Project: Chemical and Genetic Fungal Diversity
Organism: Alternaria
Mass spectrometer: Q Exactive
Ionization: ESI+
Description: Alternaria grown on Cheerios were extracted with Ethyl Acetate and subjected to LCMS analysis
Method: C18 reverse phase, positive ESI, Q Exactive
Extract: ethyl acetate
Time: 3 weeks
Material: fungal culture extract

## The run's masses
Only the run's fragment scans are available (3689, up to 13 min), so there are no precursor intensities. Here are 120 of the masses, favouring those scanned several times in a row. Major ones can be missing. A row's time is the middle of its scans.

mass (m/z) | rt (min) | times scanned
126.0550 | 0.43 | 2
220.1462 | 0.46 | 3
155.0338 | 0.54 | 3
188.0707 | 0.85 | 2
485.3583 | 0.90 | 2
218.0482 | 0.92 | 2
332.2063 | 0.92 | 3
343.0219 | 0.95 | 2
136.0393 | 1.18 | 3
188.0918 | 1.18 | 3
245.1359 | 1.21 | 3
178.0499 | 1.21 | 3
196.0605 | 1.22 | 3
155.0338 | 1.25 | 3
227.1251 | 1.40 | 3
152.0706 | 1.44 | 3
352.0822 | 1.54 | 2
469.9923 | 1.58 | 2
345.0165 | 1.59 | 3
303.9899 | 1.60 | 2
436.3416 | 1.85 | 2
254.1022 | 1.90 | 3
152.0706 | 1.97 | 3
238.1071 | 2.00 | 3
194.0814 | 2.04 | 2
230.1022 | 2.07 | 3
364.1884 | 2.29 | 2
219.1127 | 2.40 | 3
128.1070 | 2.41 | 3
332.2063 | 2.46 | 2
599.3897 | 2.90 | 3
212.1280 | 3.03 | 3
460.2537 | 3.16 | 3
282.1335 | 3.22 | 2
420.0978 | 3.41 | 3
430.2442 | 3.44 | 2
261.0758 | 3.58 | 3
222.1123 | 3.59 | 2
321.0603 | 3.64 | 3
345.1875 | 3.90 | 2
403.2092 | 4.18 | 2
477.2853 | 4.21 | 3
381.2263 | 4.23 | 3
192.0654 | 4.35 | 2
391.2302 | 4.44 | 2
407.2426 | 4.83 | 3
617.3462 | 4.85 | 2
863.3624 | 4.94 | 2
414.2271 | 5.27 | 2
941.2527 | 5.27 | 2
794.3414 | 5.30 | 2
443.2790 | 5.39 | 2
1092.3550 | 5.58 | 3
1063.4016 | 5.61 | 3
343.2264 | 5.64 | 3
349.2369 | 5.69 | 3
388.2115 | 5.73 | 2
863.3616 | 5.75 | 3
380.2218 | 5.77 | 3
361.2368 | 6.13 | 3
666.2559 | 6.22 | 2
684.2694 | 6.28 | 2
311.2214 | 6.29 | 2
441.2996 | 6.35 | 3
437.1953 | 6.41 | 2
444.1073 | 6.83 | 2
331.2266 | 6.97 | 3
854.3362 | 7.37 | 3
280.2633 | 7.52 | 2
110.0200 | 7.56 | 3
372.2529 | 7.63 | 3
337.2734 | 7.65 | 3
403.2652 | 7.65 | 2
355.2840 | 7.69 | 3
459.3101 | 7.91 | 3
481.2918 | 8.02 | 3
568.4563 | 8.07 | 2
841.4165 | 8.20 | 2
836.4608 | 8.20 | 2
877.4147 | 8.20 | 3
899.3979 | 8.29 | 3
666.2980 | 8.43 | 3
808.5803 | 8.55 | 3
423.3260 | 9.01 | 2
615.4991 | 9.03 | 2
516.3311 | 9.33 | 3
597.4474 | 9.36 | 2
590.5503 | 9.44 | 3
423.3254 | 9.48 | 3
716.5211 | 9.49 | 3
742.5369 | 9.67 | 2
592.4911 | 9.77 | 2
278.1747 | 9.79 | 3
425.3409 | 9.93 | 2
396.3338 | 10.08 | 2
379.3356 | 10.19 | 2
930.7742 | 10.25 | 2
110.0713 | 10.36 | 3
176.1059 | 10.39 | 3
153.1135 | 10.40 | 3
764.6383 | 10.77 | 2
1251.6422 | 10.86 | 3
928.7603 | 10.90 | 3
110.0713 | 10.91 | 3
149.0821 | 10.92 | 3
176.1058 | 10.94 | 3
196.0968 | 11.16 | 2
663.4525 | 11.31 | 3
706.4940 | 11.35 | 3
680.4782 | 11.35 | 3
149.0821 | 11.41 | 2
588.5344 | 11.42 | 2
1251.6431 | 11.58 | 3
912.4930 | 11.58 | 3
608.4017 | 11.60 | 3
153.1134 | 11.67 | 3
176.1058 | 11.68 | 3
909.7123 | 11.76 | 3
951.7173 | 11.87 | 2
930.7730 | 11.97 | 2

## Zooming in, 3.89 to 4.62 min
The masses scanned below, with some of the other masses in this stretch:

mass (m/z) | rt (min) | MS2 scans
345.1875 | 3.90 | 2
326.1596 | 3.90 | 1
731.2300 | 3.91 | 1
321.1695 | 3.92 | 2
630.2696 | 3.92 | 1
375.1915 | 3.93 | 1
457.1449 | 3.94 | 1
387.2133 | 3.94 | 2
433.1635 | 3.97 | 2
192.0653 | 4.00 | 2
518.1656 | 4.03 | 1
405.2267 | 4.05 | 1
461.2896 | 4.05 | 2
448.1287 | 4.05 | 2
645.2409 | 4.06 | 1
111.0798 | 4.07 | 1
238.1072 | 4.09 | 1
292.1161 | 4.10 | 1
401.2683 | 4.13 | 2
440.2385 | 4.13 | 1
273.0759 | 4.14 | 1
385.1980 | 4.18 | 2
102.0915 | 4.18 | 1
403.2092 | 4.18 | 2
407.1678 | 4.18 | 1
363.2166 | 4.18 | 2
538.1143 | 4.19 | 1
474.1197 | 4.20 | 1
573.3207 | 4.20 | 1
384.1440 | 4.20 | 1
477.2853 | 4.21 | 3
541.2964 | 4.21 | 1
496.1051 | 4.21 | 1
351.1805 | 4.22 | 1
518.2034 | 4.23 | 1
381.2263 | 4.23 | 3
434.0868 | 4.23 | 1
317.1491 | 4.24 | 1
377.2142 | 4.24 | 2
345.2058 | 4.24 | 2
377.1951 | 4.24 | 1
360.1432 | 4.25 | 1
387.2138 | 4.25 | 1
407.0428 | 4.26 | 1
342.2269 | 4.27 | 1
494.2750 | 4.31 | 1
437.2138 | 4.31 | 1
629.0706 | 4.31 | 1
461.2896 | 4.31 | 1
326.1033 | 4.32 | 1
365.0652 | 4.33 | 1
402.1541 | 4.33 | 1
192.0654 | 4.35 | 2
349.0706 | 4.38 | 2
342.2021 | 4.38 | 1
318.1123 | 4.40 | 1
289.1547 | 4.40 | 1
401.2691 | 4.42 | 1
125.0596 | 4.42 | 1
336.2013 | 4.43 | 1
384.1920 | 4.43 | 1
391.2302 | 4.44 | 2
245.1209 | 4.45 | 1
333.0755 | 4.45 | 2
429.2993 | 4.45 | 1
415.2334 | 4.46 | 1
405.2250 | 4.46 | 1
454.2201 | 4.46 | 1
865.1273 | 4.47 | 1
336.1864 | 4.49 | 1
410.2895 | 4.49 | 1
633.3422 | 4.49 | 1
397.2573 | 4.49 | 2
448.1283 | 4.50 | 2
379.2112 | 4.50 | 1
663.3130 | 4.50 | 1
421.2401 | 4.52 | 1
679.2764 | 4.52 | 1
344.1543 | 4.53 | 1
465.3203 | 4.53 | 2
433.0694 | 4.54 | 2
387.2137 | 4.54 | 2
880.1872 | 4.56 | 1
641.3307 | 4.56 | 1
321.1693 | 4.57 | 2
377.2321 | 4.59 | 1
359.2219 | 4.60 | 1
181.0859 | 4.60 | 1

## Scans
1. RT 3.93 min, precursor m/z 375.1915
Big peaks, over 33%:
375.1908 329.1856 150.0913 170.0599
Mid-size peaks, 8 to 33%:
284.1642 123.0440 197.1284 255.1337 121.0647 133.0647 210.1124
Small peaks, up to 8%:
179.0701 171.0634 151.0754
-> C20H27N2O5+; most likely C20H26N2O5 as [M+H]+. No structure assigned. (p = 0.85).
Fragment ions: 121.0647 C8H9O+; 123.0440 C7H7O2+; 133.0647 C9H9O+; 150.0913 C9H12NO+; 151.0754 C9H11O2+; 170.0599 C11H8NO+; 179.0701 C10H11O3+; 197.1284 C10H17N2O2+; 210.1124 C11H16NO3+; 255.1337 C12H19N2O4+; 284.1642 C18H22NO2+ (loss of C2H5NO3); 329.1856 C19H25N2O3+ (loss of CH2O2); 375.1908 C20H27N2O5+ (precursor)

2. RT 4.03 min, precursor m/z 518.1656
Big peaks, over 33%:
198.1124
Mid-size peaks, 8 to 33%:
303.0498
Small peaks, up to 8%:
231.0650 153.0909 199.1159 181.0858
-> The ion is best explained as C25H28NO11+.
Fragment ions: 153.0909 C9H13O2+; 181.0858 C10H13O3+; 198.1124 C10H16NO3+; 231.0650 C13H11O4+; 303.0498 C15H11O7+

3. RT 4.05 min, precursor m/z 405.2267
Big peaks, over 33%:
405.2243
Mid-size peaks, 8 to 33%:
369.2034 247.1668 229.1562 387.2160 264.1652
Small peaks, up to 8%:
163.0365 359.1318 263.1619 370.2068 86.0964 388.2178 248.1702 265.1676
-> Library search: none. Formula: undetermined. Neutral losses: H2O to 387.2160. Low-mass fragments fit 86.0964 C5H12N+.

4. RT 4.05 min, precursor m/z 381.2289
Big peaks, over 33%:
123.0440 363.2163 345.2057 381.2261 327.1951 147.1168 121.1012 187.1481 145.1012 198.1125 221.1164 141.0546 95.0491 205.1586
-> C21H33O6+; most likely C21H32O6 as [M+H]+. No structure assigned. (p = 0.83). Likely class: Prenol lipids.
Fragment ions: 95.0491 C6H7O+; 121.1012 C9H13+; 123.0440 C7H7O2+; 141.0546 C7H9O3+; 145.1012 C11H13+; 147.1168 C11H15+; 187.1481 C14H19+; 205.1586 C14H21O+; 221.1164 C13H17O3+; 327.1951 C21H27O3+ (loss of 3 H2O); 345.2057 C21H29O4+ (loss of 2 H2O); 363.2163 C21H31O5+ (loss of H2O); 381.2261 C21H33O6+ (precursor)

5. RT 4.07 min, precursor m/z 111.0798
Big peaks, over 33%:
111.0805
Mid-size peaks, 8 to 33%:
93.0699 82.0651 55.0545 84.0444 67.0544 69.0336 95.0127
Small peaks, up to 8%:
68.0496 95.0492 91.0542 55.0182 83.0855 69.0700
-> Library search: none. Formula: undetermined. Neutral losses: H2O to 93.0699, CO to 83.0855, C3H6 to 69.0336, C4H8 to 55.0182. Low-mass fragments fit 95.0492 C6H7O+, 93.0699 C7H9+, 83.0855 C6H11+, 82.0651 C5H8N+, 69.0700 C5H9+, 69.0336 C4H5O+, 68.0496 C4H6N+, 67.0544 C5H7+, 55.0545 C4H7+, 55.0182 C3H3O+.

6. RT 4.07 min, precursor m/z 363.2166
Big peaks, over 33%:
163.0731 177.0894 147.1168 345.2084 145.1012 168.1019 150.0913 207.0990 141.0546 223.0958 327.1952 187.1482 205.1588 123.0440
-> Comes out with scan 4, and the two masses fit one molecule, C21H32O6, as [M+H]+ there and [M+H-H2O]+ here. So this ion is probably C21H31O5+.
Fragment ions: 123.0440 C7H7O2+; 141.0546 C7H9O3+; 145.1012 C11H13+; 147.1168 C11H15+; 187.1482 C14H19+; 205.1588 C14H21O+; 223.0958 C12H15O4+; 327.1952 C21H27O3+ (loss of 2 H2O)

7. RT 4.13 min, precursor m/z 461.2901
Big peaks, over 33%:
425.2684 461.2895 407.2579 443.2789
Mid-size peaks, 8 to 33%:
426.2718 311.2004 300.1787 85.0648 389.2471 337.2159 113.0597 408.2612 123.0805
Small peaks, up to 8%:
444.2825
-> C27H41O6+; most likely C27H40O6 as [M+H]+. No structure assigned. (p = 0.79).
Fragment ions: 85.0648 C5H9O+; 113.0597 C6H9O2+; 123.0805 C8H11O+; 311.2004 C21H27O2+; 389.2471 C27H33O2+; 407.2579 C27H35O3+ (loss of 3 H2O); 425.2684 C27H37O4+ (loss of 2 H2O); 443.2789 C27H39O5+ (loss of H2O); 461.2895 C27H41O6+ (precursor)

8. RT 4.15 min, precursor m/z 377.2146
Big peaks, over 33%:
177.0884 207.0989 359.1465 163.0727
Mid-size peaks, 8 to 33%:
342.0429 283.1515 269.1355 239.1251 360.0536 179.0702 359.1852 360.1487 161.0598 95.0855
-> [M+H]+ of C14H28N6O6, probably COCN(CO)c1nc(N(COC)COC)nc(N(COC)COC)n1. (p = 0.87).
Candidates for C14H28N6O6 [M+H]+, with the chance of each: COCN(CO)c1nc(N(COC)COC)nc(N(COC)COC)n1 (87%); other (13%)
Fragment ions: 95.0855 C7H11+; 161.0598 C10H9O2+; 163.0727 C6H7N6+; 177.0884 C7H9N6+; 179.0702 C10H11O3+; 207.0989 C8H11N6O+; 283.1515 C11H19N6O3+

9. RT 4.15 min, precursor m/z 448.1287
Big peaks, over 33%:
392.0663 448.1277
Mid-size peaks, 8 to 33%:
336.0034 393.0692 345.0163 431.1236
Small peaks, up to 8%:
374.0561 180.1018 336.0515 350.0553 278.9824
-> Likely metal adduct ion. (p = 0.50)

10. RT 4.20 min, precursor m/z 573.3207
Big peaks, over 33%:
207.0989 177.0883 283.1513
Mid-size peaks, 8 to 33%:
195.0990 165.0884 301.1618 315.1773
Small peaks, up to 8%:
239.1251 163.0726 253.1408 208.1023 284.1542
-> Tentative composition C36H45O6+. This ion alone may not settle the call. Much of the strong signal is not assigned to this ion.

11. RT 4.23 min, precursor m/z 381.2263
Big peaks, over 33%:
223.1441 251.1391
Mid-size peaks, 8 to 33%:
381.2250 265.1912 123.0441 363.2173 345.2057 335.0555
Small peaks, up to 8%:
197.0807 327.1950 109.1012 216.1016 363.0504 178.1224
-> Composition C21H33O6+; not identified further. This scan alone may not settle the call. Much of the strong signal is not assigned to this ion.

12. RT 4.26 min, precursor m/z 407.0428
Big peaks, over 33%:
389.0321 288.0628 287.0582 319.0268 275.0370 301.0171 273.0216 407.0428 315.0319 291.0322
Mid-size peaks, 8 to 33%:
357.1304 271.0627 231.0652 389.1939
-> Tentative composition C18H15O9S+. (p = 0.77).
Fragment ions: 231.0652 C13H11O4+; 273.0216 C14H9O4S+; 275.0370 C14H11O4S+; 288.0628 C15H12O6+•; 291.0322 C14H11O5S+; 301.0171 C15H9O5S+; 315.0319 C16H11O5S+ (loss of C2H4O4); 319.0268 C15H11O6S+ (loss of C3H4O3); 389.0321 C18H13O8S+ (loss of H2O); 407.0428 C18H15O9S+ (precursor)

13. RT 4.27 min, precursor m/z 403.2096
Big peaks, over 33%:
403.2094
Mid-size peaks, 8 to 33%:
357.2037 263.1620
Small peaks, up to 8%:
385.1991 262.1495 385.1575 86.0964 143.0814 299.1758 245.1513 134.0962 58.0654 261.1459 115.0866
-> This mass peaks at the same time as that of scan 4, and the two masses fit one molecule, C21H32O6, as [M+H]+ there and [M+Na]+ here. From this scan alone: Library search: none. Candidate ion formulas, none certain: C19H27N6O4+ 0.14. Neutral losses: H2O to 385.1991, CH2O2 to 357.2037. Low-mass fragments fit 143.0814 C6H11N2O2+, 134.0962 C9H12N+, 115.0866 C5H11N2O+, 86.0964 C5H12N+, 58.0654 C3H8N+. Often a marker: 86.0964 (leucine or isoleucine immonium); isomers are possible.

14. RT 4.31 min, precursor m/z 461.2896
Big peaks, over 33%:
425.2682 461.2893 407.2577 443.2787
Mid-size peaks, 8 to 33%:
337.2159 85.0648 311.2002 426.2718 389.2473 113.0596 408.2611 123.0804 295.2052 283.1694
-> C27H41O6+; most likely C27H40O6 as [M+H]+. No structure assigned. (p = 0.80).
Fragment ions: 85.0648 C5H9O+; 113.0596 C6H9O2+; 123.0804 C8H11O+; 283.1694 C19H23O2+; 295.2052 C21H27O+; 311.2002 C21H27O2+; 389.2473 C27H33O2+; 407.2577 C27H35O3+ (loss of 3 H2O); 425.2682 C27H37O4+ (loss of 2 H2O); 443.2787 C27H39O5+ (loss of H2O); 461.2893 C27H41O6+ (precursor)

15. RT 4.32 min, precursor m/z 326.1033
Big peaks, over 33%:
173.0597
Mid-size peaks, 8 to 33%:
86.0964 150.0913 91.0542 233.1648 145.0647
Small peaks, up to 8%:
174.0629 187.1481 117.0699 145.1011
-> Composition C18H16NO5+; not identified further. (p = 1.00).
Fragment ions: 91.0542 C7H7+; 117.0699 C9H9+; 145.0647 C10H9O+; 173.0597 C11H9O2+

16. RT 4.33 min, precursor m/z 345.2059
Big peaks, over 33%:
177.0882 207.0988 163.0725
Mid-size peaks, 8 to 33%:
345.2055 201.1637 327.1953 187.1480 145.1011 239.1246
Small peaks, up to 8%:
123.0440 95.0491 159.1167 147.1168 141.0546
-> This mass peaks at the same time as that of scan 4, and together they fit one molecule, C21H32O6, as [M+H]+ there and [M+H-2H2O]+ here. That would make the ion C21H29O4+.

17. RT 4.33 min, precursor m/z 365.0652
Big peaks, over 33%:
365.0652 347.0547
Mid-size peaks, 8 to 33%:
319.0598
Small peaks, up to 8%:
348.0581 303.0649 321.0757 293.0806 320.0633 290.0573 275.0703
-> C20H13O7+; most likely C20H12O7 as [M+H]+. No structure assigned. (p = 0.89).
Candidates for C20H12O7 [M+H]+, with the chance of each: Gallein, O=C1OC2(c3ccccc31)c1ccc(O)c(O)c1Oc1c2ccc(O)c1O (22%); O=C1C=Cc2c3ccc(O)c4c3c(c3ccc(O)c1c23)C(O)C(C(=O)O)O4 (14%); O=C1OC2(c3ccc(O)cc31)c1cccc(O)c1Oc1c2ccc(O)c1O (8%); O=C1OC2(c3ccccc31)c1c(O)cc(O)cc1Oc1cc(O)cc(O)c12 (6%); O=C1C=Cc2c3ccc(O)c4c3c(c3ccc(O)c1c23)CC(O)(C(=O)O)O4 (6%); other (44%)
Fragment ions: 275.0703 C18H11O3+ (loss of C2H2O4); 293.0806 C18H13O4+ (loss of C2O3); 303.0649 C19H11O4+ (loss of CH2O3); 319.0598 C19H11O5+ (loss of CH2O2); 321.0757 C19H13O5+ (loss of CO2); 347.0547 C20H11O6+ (loss of H2O); 365.0652 C20H13O7+ (precursor)

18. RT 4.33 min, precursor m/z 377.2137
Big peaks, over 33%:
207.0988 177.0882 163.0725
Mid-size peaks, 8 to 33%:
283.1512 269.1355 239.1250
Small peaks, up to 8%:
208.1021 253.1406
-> Level 2: C14H28N6O6 | [M+H]+ | COCN(CO)c1nc(N(COC)COC)nc(N(COC)COC)n1.
Fragment ions: 163.0725 C6H7N6+; 177.0882 C7H9N6+; 207.0988 C8H11N6O+; 283.1512 C11H19N6O3+

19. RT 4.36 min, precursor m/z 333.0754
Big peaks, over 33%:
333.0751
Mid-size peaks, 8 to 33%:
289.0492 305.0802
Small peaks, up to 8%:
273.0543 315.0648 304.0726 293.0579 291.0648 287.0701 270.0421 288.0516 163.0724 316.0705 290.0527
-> Composition C20H13O5+; not identified further. (p = 0.99).
Candidates for C20H12O5 [M+H]+, with the chance of each: O=C1CCC(O)=c2c1c(O)cc1c3ccc(O)c4c3-c(ccc4=O)c21 (22%); 1,4,9-trihydroxy-1,2-dihydroperylene-3,10-dione, O=c1ccc2c3c(c4ccc(O)c5c(=O)ccc2c45)C(O)CC(O)=c13 (20%); Halenaquinone, CC12CCC(=O)c3coc(c31)C(=O)c1cc3c(cc12)C(=O)C=CC3=O (7%); other (51%)
Fragment ions: 287.0701 C19H11O3+ (loss of CH2O2); 291.0648 C18H11O4+ (loss of C2H2O); 304.0726 C19H12O4+•; 305.0802 C19H13O4+ (loss of CO); 315.0648 C20H11O4+ (loss of H2O); 333.0751 C20H13O5+ (precursor)

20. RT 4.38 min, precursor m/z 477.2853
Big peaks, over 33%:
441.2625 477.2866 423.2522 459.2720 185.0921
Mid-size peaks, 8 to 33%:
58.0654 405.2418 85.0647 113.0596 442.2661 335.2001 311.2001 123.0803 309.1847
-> Composition C27H41O7+; not identified further. This scan alone may not settle the call. (p = 0.97).
Fragment ions: 85.0647 C5H9O+; 113.0596 C6H9O2+; 123.0803 C8H11O+; 311.2001 C21H27O2+; 405.2418 C27H33O3+; 423.2522 C27H35O4+ (loss of 3 H2O); 441.2625 C27H37O5+ (loss of 2 H2O); 477.2866 C27H41O7+ (precursor)

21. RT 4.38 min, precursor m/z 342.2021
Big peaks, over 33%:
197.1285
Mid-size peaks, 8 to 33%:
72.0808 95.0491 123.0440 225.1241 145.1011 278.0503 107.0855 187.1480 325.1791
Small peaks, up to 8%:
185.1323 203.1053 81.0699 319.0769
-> C16H28N3O5+; most likely C16H27N3O5 as [M+H]+. No structure assigned. (p = 0.80).
Fragment ions: 72.0808 C4H10N+; 81.0699 C6H9+; 95.0491 C6H7O+; 107.0855 C8H11+; 123.0440 C7H7O2+; 145.1011 C11H13+; 185.1323 C14H17+; 187.1480 C14H19+; 197.1285 C10H17N2O2+; 225.1241 C11H17N2O3+

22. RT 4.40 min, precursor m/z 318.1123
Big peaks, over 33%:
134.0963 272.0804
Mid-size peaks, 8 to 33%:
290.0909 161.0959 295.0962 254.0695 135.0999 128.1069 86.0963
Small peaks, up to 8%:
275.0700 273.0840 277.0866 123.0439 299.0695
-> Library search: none. Formula: undetermined. Low-mass fragments fit 134.0963 C9H12N+, 128.1069 C7H14NO+, 86.0963 C5H12N+.

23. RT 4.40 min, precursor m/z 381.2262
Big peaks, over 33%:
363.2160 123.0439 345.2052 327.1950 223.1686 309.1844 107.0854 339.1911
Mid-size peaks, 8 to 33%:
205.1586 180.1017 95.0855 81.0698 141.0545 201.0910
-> Composition C21H33O6+; not identified further. (p = 0.99).
Fragment ions: 81.0698 C6H9+; 95.0855 C7H11+; 107.0854 C8H11+; 123.0439 C7H7O2+; 141.0545 C7H9O3+; 201.0910 C13H13O2+; 205.1586 C14H21O+; 223.1686 C14H23O2+; 309.1844 C21H25O2+; 327.1950 C21H27O3+ (loss of 3 H2O); 345.2052 C21H29O4+ (loss of 2 H2O); 363.2160 C21H31O5+ (loss of H2O)

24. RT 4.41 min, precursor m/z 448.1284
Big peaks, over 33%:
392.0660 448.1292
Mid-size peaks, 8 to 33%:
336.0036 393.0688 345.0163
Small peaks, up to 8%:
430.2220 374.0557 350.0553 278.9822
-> Likely metal adduct ion. (p = 0.50)

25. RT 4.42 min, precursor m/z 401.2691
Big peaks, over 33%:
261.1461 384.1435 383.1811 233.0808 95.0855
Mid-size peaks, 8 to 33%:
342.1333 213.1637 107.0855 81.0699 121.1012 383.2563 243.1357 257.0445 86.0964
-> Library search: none. Formula: undetermined. Low-mass fragments fit 121.1012 C9H13+, 107.0855 C8H11+, 95.0855 C7H11+, 86.0964 C5H12N+, 81.0699 C6H9+. Often a marker: 86.0964 (leucine or isoleucine immonium); isomers are possible.

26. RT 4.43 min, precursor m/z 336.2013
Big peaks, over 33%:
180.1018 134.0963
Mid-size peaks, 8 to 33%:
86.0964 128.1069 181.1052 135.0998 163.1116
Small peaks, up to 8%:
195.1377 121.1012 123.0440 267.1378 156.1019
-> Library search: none. Candidate ion formulas, none certain: C15H30NO7+ 0.52. Assuming C15H30NO7+: fragments: 195.1377 C12H19O2+, 180.1018 C10H14NO2+, 163.1116 C11H15O+, 156.1019 C8H14NO2+, 123.0440 C7H7O2+, 121.1012 C9H13+.

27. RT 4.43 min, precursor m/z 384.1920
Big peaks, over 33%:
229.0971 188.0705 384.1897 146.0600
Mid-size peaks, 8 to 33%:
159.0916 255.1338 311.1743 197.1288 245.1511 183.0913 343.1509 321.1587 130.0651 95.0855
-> C21H26N3O4+; most likely C21H25N3O4 as [M+H]+. No structure assigned. (p = 0.93).
Fragment ions: 95.0855 C7H11+; 130.0651 C9H8N+; 146.0600 C9H8NO+; 159.0916 C10H11N2+; 183.0913 C12H11N2+; 188.0705 C11H10NO2+; 197.1288 C10H17N2O2+; 229.0971 C13H13N2O2+; 255.1338 C12H19N2O4+; 311.1743 C19H23N2O2+ (loss of C2H3NO2); 321.1587 C20H21N2O2+ (loss of CH5NO2); 384.1897 C21H26N3O4+ (precursor)

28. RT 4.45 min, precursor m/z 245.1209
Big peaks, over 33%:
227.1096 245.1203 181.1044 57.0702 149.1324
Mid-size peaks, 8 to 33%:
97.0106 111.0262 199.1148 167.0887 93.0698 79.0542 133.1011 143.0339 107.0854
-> Composition C12H21O3S+; not identified further. (p = 0.99).
Fragment ions: 57.0702 C4H9+; 79.0542 C6H7+; 93.0698 C7H9+; 97.0106 C5H5S+; 107.0854 C8H11+; 111.0262 C6H7S+; 133.1011 C10H13+; 149.1324 C11H17+ (loss of CH4O3S); 167.0887 C10H15S+ (loss of C2H6O3); 181.1044 C11H17S+ (loss of CH2O2 + H2O); 199.1148 C11H19OS+ (loss of CH2O2); 227.1096 C12H19O2S+ (loss of H2O); 245.1203 C12H21O3S+ (precursor)

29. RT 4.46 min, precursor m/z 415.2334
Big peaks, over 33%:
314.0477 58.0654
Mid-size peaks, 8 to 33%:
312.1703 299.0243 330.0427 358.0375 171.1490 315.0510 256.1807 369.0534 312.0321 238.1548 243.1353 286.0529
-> Composition C22H31N4O4+; not identified further. This scan alone may not settle the call.

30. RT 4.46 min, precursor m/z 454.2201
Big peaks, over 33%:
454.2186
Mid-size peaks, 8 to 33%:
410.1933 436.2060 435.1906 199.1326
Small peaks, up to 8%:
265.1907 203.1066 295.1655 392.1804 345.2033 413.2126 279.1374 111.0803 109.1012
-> C24H33NNaO6+; most likely C24H33NO6 as [M+Na]+. No structure assigned. (p = 0.93).
Fragment ions: 109.1012 C8H13+; 111.0803 C7H11O+; 199.1326 C11H19O3+; 203.1066 C13H15O2+; 279.1374 C19H19O2+; 345.2033 C19H30NaO4+; 410.1933 C22H29NNaO5+ (loss of C2H4O); 454.2186 C24H33NNaO6+ (precursor)

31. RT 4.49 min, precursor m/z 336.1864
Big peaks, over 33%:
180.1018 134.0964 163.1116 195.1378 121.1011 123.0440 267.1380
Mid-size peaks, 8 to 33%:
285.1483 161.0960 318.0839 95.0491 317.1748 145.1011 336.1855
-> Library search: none. Formula: undetermined. Low-mass fragments fit 134.0964 C9H12N+, 123.0440 C7H7O2+, 121.1011 C9H13+, 95.0491 C6H7O+.

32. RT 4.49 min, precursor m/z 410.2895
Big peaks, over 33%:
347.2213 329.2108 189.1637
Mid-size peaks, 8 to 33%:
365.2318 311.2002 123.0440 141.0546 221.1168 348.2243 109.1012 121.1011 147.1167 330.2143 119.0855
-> C23H40NO5+; most likely C23H36O5 as [M+NH4]+. No structure assigned. (p = 0.96). Likely class: Prenol lipids.
Fragment ions: 109.1012 C8H13+; 119.0855 C9H11+; 121.1011 C9H13+; 123.0440 C7H7O2+; 141.0546 C7H9O3+; 147.1167 C11H15+; 189.1637 C14H21+; 221.1168 C13H17O3+; 311.2002 C21H27O2+; 329.2108 C21H29O3+; 347.2213 C21H31O4+; 365.2318 C21H33O5+ (loss of C2H7N)

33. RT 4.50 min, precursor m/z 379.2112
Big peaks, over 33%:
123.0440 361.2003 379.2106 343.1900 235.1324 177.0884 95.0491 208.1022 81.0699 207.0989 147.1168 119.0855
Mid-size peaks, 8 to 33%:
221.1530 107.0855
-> C21H31O6+; most likely C21H30O6 as [M+H]+. No structure assigned. (p = 0.77).
Fragment ions: 81.0699 C6H9+; 95.0491 C6H7O+; 107.0855 C8H11+; 119.0855 C9H11+; 123.0440 C7H7O2+; 147.1168 C11H15+; 221.1530 C14H21O2+; 235.1324 C14H19O3+; 343.1900 C21H27O4+ (loss of 2 H2O); 361.2003 C21H29O5+ (loss of H2O); 379.2106 C21H31O6+ (precursor)

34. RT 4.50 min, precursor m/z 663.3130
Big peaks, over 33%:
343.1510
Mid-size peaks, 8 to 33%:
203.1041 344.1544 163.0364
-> Composition C36H48NaO10+; not identified further. (p = 0.92).
Fragment ions: 163.0364 C7H8NaO3+; 203.1041 C11H16NaO2+; 343.1510 C18H24NaO5+

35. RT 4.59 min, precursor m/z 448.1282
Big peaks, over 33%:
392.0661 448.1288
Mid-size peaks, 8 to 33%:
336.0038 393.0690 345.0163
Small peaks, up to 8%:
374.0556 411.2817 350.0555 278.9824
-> Likely metal adduct ion. (p = 0.50)

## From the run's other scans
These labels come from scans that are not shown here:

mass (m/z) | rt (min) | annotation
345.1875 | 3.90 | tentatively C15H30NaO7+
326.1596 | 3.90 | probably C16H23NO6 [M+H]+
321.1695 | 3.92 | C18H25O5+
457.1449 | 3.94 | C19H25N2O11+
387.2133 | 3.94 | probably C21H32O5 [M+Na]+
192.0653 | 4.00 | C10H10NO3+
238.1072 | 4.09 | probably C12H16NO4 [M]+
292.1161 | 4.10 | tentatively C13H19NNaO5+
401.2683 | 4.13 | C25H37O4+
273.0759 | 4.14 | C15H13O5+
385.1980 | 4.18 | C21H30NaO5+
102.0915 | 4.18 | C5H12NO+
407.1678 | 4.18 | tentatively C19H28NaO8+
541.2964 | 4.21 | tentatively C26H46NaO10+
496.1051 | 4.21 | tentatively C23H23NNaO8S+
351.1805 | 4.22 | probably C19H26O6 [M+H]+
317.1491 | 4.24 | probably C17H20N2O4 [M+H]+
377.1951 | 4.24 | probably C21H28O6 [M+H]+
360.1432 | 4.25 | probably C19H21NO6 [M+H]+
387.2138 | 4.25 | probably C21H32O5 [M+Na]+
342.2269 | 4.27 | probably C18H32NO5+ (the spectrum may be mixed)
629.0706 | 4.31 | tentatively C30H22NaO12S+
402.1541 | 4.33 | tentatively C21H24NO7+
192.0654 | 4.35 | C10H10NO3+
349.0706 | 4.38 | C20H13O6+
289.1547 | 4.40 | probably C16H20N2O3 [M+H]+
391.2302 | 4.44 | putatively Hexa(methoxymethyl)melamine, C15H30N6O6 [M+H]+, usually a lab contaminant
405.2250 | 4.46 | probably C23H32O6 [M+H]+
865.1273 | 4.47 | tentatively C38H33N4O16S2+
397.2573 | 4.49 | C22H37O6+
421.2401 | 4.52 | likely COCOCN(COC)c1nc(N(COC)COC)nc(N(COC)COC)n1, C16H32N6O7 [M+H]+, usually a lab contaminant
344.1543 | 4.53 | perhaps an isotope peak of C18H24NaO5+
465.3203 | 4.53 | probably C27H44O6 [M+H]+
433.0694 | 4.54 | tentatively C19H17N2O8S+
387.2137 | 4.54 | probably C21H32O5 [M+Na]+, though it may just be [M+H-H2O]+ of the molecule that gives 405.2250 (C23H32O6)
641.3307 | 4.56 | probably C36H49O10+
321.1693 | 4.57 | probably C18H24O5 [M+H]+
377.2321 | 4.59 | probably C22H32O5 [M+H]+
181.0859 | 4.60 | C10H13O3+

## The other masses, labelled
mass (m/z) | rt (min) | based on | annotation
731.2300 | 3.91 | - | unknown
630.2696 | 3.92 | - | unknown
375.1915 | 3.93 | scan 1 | probably C20H26N2O5 [M+H]+
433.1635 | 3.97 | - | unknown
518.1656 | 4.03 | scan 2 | C25H28NO11+
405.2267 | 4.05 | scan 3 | unknown
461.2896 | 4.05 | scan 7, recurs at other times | probably C27H40O6 [M+H]+ (perhaps background, or a peak's tail)
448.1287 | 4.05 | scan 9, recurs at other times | probably a metal adduct ion (perhaps background, or a peak's tail)
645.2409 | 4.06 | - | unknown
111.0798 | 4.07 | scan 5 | unknown
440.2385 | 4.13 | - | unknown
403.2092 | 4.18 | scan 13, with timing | probably [M+Na]+ of the molecule that gives 381.2263 (C21H32O6)
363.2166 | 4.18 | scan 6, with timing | probably [M+H-H2O]+ of the molecule that gives 381.2263 (C21H32O6)
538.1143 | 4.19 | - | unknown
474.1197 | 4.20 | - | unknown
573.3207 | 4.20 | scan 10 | tentatively C36H45O6+ (the spectrum may be mixed)
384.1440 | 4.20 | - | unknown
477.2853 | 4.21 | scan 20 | probably C27H41O7+
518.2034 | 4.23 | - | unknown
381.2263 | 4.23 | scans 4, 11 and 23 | probably C21H32O6 [M+H]+
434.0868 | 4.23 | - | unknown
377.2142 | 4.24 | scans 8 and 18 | likely COCN(CO)c1nc(N(COC)COC)nc(N(COC)COC)n1, C14H28N6O6 [M+H]+, usually a lab contaminant
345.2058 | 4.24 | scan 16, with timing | probably [M+H-2H2O]+ of the molecule that gives 381.2263 (C21H32O6)
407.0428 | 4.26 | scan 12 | tentatively C18H15O9S+
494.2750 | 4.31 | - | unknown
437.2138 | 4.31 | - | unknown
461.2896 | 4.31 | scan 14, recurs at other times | probably C27H40O6 [M+H]+ (perhaps background, or a peak's tail)
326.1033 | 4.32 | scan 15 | C18H16NO5+
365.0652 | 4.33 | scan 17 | probably C20H12O7 [M+H]+
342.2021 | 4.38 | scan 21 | probably C16H27N3O5 [M+H]+
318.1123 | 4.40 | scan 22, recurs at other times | unknown (perhaps background, or a peak's tail)
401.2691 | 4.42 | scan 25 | unknown
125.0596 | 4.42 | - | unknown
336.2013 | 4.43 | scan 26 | unknown
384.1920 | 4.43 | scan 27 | probably C21H25N3O4 [M+H]+
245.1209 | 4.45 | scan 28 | C12H21O3S+
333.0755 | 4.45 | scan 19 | C20H13O5+
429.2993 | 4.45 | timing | probably [M+H-2H2O]+ of the molecule that gives 465.3203 (C27H44O6)
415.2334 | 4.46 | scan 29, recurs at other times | probably C22H31N4O4+ (perhaps background, or a peak's tail)
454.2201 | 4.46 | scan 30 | probably C24H33NO6 [M+Na]+
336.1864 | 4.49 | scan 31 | unknown
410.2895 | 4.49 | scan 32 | probably C23H36O5 [M+NH4]+
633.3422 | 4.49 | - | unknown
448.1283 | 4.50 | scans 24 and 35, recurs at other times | probably a metal adduct ion (perhaps background, or a peak's tail)
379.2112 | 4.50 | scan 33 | probably C21H30O6 [M+H]+
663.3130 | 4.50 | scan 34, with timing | probably [2M+Na]+ of the molecule that gives 321.1693 (C18H24O5)
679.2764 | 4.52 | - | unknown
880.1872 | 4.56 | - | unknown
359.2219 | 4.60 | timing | probably [M+H-H2O]+ of the molecule that gives 377.2321 (C22H32O5)

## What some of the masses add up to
- At 4.23 min, 4 masses probably come from one molecule, C21H32O6: 381.2263 [M+H]+, 403.2092 [M+Na]+, 363.2166 [M+H-H2O]+ and 345.2058 [M+H-2H2O]+.
- At 4.53 min, 2 masses probably come from one molecule, C27H44O6: 465.3203 [M+H]+ and 429.2993 [M+H-2H2O]+.
- At 4.57 min, 2 masses probably come from one molecule, C18H24O5: 321.1693 [M+H]+ and 663.3130 [2M+Na]+.
- At 4.59 min, 2 masses probably come from one molecule, C22H32O5: 377.2321 [M+H]+ and 359.2219 [M+H-H2O]+.